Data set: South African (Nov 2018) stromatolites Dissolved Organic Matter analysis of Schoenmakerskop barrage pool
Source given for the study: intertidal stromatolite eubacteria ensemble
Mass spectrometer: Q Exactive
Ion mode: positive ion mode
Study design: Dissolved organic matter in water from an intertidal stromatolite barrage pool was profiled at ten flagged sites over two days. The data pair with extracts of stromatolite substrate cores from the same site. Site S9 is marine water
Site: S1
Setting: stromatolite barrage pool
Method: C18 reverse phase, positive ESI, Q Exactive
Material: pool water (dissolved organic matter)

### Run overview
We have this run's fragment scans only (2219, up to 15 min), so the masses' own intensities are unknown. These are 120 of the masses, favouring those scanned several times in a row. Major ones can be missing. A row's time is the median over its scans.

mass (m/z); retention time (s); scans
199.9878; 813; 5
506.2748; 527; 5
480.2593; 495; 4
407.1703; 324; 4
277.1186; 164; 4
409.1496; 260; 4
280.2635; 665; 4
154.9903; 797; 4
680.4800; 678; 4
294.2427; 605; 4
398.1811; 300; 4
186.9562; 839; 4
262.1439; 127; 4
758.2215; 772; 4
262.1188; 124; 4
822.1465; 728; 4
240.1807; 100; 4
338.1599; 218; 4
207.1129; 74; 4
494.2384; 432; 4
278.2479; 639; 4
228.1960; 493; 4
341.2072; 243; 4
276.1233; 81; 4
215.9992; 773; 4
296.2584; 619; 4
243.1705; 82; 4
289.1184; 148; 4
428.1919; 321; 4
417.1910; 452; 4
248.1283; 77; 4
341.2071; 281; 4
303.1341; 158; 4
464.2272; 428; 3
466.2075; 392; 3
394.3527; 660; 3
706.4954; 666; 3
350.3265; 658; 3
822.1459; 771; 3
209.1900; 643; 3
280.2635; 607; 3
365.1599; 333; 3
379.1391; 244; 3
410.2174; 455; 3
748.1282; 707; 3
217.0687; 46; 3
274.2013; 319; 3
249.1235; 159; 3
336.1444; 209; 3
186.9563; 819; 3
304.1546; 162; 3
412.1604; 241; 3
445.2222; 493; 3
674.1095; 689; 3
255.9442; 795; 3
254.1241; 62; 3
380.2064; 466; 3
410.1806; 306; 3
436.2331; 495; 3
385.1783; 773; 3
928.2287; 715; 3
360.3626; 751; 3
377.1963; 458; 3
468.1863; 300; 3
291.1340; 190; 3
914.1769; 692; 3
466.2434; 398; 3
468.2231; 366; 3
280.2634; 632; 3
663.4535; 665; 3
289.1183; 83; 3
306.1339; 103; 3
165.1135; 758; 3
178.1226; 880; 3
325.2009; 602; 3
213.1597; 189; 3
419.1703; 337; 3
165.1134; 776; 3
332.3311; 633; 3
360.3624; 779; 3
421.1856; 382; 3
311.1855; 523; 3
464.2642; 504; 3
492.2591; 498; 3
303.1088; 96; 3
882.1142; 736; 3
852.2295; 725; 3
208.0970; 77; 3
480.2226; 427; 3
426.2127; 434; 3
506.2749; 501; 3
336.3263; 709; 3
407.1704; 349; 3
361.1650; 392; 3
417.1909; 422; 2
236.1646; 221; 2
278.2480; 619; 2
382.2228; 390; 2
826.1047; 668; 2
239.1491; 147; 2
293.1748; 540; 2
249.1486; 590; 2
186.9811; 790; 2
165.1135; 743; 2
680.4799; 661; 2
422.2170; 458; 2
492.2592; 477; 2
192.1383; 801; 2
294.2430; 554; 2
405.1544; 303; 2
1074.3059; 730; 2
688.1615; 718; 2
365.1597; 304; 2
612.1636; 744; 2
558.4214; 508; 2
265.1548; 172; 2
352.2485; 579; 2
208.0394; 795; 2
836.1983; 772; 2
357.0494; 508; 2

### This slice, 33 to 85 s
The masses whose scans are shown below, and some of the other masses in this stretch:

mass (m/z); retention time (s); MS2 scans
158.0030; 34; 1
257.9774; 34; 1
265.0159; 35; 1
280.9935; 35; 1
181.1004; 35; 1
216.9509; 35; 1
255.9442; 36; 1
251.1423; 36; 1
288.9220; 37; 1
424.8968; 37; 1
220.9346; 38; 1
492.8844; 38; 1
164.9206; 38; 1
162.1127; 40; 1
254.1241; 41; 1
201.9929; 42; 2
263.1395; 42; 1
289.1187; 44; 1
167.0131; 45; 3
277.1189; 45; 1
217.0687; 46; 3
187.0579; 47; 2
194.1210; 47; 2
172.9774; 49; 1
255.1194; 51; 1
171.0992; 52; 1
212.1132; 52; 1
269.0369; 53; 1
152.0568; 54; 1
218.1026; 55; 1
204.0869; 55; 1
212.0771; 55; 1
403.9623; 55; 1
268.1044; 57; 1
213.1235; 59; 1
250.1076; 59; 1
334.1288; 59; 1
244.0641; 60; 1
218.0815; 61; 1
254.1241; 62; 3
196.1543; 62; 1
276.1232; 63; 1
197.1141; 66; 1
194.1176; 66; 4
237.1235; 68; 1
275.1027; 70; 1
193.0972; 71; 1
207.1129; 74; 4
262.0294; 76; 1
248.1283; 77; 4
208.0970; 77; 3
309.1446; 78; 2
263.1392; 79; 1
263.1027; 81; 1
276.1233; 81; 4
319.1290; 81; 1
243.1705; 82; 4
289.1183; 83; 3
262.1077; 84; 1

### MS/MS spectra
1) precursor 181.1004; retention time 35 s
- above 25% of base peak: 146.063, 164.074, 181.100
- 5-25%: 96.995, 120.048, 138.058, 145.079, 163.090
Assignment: Ion formula C6H17N2O2S+; adduct and structure open.
Peaks: 181.100 C6H17N2O2S+ precursor; 164.074 C6H14NO2S+ (loss of NH3); 163.090 C6H15N2OS+ (loss of H2O); 146.063 C6H12NOS+ (loss of H2O + NH3); 145.079 C6H13N2S+ (loss of 2 H2O); 138.058 C4H12NO2S+ (loss of C2H5N); 120.048 C4H10NOS+ (loss of C2H7NO)

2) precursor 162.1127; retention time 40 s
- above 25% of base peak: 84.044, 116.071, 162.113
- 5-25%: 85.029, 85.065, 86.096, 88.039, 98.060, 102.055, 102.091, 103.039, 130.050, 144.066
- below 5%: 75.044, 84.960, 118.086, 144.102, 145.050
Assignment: Ion formula C7H16NO3+; adduct and structure open.
Peaks: 162.113 C7H16NO3+ precursor; 144.102 C7H14NO2+ (loss of H2O); 118.086 C5H12NO2+ (loss of C2H4O); 116.071 C5H10NO2+ (loss of C2H6O); 103.039 C4H7O3+ (loss of C3H9N); 102.091 C5H12NO+ (loss of C2H4O2); 102.055 C4H8NO2+ (loss of C3H8O); 98.060 C5H8NO+; 88.039 C3H6NO2+ (loss of C4H10O); 86.096 C5H12N+ (loss of C2H4O3); 85.065 C5H9O+ (loss of C2H7NO2); 85.029 C4H5O2+; 84.044 C4H6NO+; 75.044 C3H7O2+ (loss of C4H9NO)

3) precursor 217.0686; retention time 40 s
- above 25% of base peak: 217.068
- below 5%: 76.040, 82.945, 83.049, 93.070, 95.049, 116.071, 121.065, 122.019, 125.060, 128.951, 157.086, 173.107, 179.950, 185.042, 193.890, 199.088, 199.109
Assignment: Reads as inorganic or metal-containing ion. This scan alone may not settle the call.

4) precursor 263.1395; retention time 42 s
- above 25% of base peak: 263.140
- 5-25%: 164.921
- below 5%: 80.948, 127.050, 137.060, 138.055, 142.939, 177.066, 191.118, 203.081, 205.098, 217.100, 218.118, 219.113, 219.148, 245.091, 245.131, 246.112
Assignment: Losses from the precursor: NH3 to 246.112. Small ions: 138.055 C7H8NO2+, 127.050 C5H7N2O2+.

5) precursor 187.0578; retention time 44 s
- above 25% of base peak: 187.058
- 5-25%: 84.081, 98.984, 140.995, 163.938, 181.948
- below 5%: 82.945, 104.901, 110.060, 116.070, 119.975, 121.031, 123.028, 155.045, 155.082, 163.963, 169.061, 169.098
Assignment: Small ions: 155.045 C6H7N2O3+, 110.060 C6H8NO+.

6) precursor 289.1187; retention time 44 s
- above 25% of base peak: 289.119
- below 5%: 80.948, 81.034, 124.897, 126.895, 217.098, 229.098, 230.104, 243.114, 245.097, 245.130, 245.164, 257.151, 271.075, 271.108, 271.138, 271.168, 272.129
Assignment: Ion formula probably C15H17N2O4+.

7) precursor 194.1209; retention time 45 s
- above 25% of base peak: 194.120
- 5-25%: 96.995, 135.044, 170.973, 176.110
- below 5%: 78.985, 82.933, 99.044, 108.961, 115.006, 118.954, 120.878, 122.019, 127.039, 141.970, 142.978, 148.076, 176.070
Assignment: Losses from the precursor: H2O to 176.110.

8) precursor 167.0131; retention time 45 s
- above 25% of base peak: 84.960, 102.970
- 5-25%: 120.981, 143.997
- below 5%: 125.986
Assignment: Reads as inorganic or metal-containing ion.

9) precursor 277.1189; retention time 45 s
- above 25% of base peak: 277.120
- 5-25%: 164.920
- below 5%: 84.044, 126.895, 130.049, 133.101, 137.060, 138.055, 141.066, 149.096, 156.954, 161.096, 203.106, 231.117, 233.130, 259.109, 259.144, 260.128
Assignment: Losses from the precursor: H2O to 259.109. Small ions: 149.096 C10H13O+, 141.066 C6H9N2O2+, 138.055 C7H8NO2+, 137.060 C8H9O2+, 133.101 C10H13+, 84.044 C4H6NO+. Commonly read as 84.044 (glutamate or glutamine fragment), though other structures fit.

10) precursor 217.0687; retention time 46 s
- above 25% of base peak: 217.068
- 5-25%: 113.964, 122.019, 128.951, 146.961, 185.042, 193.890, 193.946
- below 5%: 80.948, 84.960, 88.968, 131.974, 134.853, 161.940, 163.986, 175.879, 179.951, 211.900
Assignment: Losses from the precursor: CH4O to 185.042.

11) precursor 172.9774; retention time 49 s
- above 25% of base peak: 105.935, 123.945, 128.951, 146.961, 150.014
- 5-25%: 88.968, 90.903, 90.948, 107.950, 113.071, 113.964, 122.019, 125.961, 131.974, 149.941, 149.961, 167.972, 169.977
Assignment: Reads as inorganic or metal-containing ion.

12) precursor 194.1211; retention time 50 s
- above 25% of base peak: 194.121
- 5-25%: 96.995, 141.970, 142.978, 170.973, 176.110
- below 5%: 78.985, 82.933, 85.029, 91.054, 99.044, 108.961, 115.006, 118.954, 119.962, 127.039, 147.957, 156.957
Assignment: Losses from the precursor: H2O to 176.110.

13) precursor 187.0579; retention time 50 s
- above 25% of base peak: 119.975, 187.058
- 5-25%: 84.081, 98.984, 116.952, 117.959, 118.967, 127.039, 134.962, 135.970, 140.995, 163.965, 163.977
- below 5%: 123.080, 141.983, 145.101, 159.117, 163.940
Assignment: Reads as inorganic or metal-containing ion.

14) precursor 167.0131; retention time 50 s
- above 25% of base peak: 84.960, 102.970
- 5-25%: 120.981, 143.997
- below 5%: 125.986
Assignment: Reads as inorganic or metal-containing ion.

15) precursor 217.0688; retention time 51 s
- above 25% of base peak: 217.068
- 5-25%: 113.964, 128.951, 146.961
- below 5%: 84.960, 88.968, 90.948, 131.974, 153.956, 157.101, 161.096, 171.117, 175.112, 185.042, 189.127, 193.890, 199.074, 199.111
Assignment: Losses from the precursor: CH4O to 185.042. Small ions: 157.101 C12H13+.

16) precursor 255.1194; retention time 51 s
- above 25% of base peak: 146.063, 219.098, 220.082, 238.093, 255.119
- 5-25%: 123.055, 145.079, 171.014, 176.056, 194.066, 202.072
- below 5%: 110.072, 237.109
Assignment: Candidate ion formulas, none certain: C9H23N2O2S2+ 0.86. The first would be C9H22N2O2S2 as [M+H]+. If C9H23N2O2S2+: assigned product ions: 238.093 C9H20NO2S2+, 220.082 C9H18NOS2+, 219.098 C9H19N2S2+, 202.072 C9H16NS2+, 194.066 C7H16NOS2+, 176.056 C7H14NS2+, 146.063 C6H12NOS+, 145.079 C6H13N2S+. Losses from the precursor: NH3 to 238.093, H2O + NH3 to 220.082, 2 H2O to 219.098.

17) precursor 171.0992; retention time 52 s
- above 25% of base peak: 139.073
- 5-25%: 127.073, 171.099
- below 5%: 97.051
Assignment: Likely formula C5H10N6O ([M+H]+, ion C5H11N6O+). Likely class: Triazines.
Structure candidates for C5H10N6O [M+H]+, most likely first: 2-N-(methoxymethyl)-1,3,5-triazine-2,4,6-triamine, COCNc1nc(N)nc(N)n1, p=46%; not listed, p=54%

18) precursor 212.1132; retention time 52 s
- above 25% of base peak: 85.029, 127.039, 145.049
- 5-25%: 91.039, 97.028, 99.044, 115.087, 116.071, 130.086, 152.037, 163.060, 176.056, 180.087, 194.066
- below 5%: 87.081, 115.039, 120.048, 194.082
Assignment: Likely formula C7H14O6 ([M+NH4]+, ion C7H18NO6+). Likely class: Organooxygen compounds.
Structure candidates for C7H14O6 [M+NH4]+, most likely first: Methyl beta-galactoside, COC1OC(CO)C(O)C(O)C1O, p=49%; 1-(5-hydroxy-4-methoxy-1,3-dioxan-2-yl)ethane-1,2-diol, COC1OC(C(O)CO)OCC1O, p=11%; not listed, p=40%
Peaks: 180.087 C6H14NO5+ (loss of CH4O); 163.060 C6H11O5+; 145.049 C6H9O4+; 127.039 C6H7O3+; 99.044 C5H7O2+; 97.028 C5H5O2+; 91.039 C3H7O3+ (loss of C4H11NO3); 85.029 C4H5O2+

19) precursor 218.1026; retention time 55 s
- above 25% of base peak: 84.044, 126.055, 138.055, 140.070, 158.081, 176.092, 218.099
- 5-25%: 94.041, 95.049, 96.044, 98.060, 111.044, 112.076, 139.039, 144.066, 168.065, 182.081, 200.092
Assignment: Ion formula C9H16NO5+; adduct and structure open.
Peaks: 200.092 C9H14NO4+ (loss of H2O); 182.081 C9H12NO3+ (loss of 2 H2O); 176.092 C7H14NO4+ (loss of C2H2O); 168.065 C8H10NO3+; 158.081 C7H12NO3+ (loss of C2H4O2); 144.066 C6H10NO3+ (loss of C3H6O2); 140.070 C7H10NO2+ (loss of C2H6O3); 139.039 C7H7O3+; 138.055 C7H8NO2+; 126.055 C6H8NO2+ (loss of C3H8O3); 112.076 C6H10NO+ (loss of C3H6O4); 111.044 C6H7O2+ (loss of C3H9NO3); 98.060 C5H8NO+ (loss of C4H8O4); 96.044 C5H6NO+ (loss of C4H10O4); 95.049 C6H7O+ (loss of C3H9NO4); 94.041 C6H6O+•; 84.044 C4H6NO+ (loss of C5H10O4)

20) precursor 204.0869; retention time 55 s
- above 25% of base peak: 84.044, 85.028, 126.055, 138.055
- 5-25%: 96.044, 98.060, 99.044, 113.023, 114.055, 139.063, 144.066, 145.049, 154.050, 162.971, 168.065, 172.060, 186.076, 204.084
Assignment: Ion formula C8H14NO5+; adduct and structure open.
Peaks: 204.084 C8H14NO5+ precursor; 186.076 C8H12NO4+ (loss of H2O); 172.060 C7H10NO4+ (loss of CH4O); 168.065 C8H10NO3+ (loss of 2 H2O); 154.050 C7H8NO3+; 145.049 C6H9O4+ (loss of C2H5NO); 144.066 C6H10NO3+ (loss of C2H4O2); 139.063 C7H9NO2+•; 138.055 C7H8NO2+; 126.055 C6H8NO2+ (loss of C2H6O3); 114.055 C5H8NO2+ (loss of C3H6O3); 113.023 C5H5O3+ (loss of C3H9NO2); 99.044 C5H7O2+ (loss of C3H7NO3); 98.060 C5H8NO+ (loss of C3H6O4); 96.044 C5H6NO+ (loss of C3H8O4); 85.028 C4H5O2+ (loss of C4H9NO3); 84.044 C4H6NO+ (loss of C4H8O4)

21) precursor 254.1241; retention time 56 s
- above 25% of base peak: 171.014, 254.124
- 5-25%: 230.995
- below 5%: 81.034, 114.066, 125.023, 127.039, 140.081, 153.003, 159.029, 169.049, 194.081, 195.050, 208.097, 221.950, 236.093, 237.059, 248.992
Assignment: Losses from the precursor: C3H9N to 195.050. Small ions: 140.081 C6H10N3O+, 114.066 C4H8N3O+.

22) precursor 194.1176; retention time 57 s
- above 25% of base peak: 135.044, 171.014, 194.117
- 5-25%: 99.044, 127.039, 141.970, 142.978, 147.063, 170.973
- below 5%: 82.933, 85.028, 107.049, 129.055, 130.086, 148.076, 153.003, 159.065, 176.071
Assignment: Likely formula C11H15NO2 ([M+H]+, ion C11H16NO2+).

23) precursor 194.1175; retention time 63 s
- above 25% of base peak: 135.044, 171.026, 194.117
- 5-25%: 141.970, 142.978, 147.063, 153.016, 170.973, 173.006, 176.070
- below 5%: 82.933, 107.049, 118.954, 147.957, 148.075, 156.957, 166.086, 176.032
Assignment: Ion formula C11H16NO2+; adduct and structure open. This scan alone may not settle the call.

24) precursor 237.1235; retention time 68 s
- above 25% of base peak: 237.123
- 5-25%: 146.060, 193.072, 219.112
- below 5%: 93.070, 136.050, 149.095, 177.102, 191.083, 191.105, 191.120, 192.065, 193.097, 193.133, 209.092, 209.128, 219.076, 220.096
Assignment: Ion formula C12H17N2O3+; adduct and structure open.
Peaks: 237.123 C12H17N2O3+ precursor; 220.096 C12H14NO3+ (loss of NH3); 219.112 C12H15N2O2+ (loss of H2O); 209.128 C11H17N2O2+ (loss of CO); 209.092 C10H13N2O3+ (loss of C2H4); 193.133 C11H17N2O+ (loss of CO2); 193.097 C10H13N2O2+ (loss of C2H4O); 193.072 C10H11NO3+•; 192.065 C10H10NO3+ (loss of C2H7N); 177.102 C10H13N2O+ (loss of C2H4O2); 149.095 C10H13O+ (loss of C2H4N2O2); 146.060 C9H8NO+ (loss of C3H9NO2); 93.070 C7H9+ (loss of C5H8N2O3)

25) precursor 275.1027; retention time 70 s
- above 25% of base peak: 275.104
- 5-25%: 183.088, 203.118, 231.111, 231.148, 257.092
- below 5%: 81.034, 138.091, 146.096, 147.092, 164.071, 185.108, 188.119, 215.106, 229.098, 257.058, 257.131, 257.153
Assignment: Losses from the precursor: H2O to 257.092, CH2O2 to 229.098. Small ions: 147.092 C9H11N2+, 146.096 C10H12N+, 138.091 C8H12NO+, 81.034 C5H5O+.

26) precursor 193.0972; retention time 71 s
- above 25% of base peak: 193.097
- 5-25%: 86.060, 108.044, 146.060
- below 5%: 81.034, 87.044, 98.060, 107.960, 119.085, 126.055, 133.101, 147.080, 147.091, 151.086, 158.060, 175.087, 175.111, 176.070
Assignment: Ion formula C10H13N2O2+; adduct and structure open.
Peaks: 193.097 C10H13N2O2+ precursor; 176.070 C10H10NO2+ (loss of NH3); 175.087 C10H11N2O+ (loss of H2O); 158.060 C10H8NO+ (loss of H2O + NH3); 151.086 C8H11N2O+ (loss of C2H2O); 147.091 C9H11N2+ (loss of CH2O2); 146.060 C9H8NO+ (loss of CH5NO); 126.055 C6H8NO2+ (loss of C4H5N); 119.085 C9H11+ (loss of CH2N2O2); 108.044 C6H6NO+ (loss of C4H7NO); 98.060 C5H8NO+ (loss of C5H5NO); 87.044 C4H7O2+ (loss of C6H6N2); 86.060 C4H8NO+ (loss of C6H5NO); 81.034 C5H5O+ (loss of C5H8N2O)

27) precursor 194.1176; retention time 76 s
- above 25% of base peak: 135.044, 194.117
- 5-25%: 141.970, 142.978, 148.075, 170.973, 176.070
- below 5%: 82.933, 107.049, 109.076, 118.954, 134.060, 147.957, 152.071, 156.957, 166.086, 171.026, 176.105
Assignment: Ion formula C11H16NO2+; adduct and structure open. This scan alone may not settle the call.

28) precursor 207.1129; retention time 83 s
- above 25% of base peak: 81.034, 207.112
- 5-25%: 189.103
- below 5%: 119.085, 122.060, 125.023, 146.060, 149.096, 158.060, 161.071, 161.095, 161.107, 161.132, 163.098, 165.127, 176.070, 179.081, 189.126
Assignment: Ion formula C11H15N2O2+; adduct and structure open.
Peaks: 207.112 C11H15N2O2+ precursor; 189.103 C11H13N2O+ (loss of H2O); 179.081 C9H11N2O2+ (loss of C2H4); 176.070 C10H10NO2+ (loss of CH5N); 161.107 C10H13N2+ (loss of CH2O2); 161.071 C9H9N2O+ (loss of C2H6O); 158.060 C10H8NO+; 149.096 C10H13O+ (loss of CH2N2O); 146.060 C9H8NO+ (loss of C2H7NO); 122.060 C7H8NO+ (loss of C4H7NO); 119.085 C9H11+ (loss of C2H4N2O2); 81.034 C5H5O+ (loss of C6H10N2O)

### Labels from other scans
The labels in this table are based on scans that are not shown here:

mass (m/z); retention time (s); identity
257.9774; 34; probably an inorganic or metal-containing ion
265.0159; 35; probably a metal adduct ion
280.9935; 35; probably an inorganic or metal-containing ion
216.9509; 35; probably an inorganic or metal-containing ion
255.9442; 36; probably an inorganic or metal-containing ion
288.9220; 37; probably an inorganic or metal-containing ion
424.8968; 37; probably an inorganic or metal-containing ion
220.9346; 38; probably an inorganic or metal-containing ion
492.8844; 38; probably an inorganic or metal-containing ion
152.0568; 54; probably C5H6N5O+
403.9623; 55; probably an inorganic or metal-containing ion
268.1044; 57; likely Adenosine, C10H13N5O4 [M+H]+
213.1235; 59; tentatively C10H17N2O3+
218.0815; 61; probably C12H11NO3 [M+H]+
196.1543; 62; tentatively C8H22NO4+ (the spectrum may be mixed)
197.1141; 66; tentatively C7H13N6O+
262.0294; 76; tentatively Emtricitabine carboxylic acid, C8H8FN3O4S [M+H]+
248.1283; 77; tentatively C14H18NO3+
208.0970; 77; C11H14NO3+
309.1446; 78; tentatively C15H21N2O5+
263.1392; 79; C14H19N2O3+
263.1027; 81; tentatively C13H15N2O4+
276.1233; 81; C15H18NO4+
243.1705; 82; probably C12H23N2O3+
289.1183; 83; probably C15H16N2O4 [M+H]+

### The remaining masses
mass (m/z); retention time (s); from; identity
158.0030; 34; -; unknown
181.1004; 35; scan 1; C6H17N2O2S+
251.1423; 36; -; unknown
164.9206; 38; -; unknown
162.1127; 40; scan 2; C7H16NO3+
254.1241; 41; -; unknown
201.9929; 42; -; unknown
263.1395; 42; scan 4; unknown
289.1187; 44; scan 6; tentatively C15H17N2O4+
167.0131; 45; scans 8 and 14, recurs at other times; probably an inorganic or metal-containing ion (perhaps background, or a peak's tail)
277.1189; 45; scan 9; unknown
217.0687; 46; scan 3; probably an inorganic or metal-containing ion
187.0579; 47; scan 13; probably an inorganic or metal-containing ion
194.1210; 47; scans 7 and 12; unknown
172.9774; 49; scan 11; probably an inorganic or metal-containing ion
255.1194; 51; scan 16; unknown
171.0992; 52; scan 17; probably C5H10N6O [M+H]+
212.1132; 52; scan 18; probably C7H14O6 [M+NH4]+
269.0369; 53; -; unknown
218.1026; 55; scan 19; C9H16NO5+
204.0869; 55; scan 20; C8H14NO5+
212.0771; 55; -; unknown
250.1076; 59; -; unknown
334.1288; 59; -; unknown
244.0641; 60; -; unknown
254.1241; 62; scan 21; unknown
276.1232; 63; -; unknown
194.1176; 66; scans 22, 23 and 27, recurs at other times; probably C11H15NO2 [M+H]+ (perhaps background, or a peak's tail)
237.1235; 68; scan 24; C12H17N2O3+
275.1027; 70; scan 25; unknown
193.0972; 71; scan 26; C10H13N2O2+
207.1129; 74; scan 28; C11H15N2O2+
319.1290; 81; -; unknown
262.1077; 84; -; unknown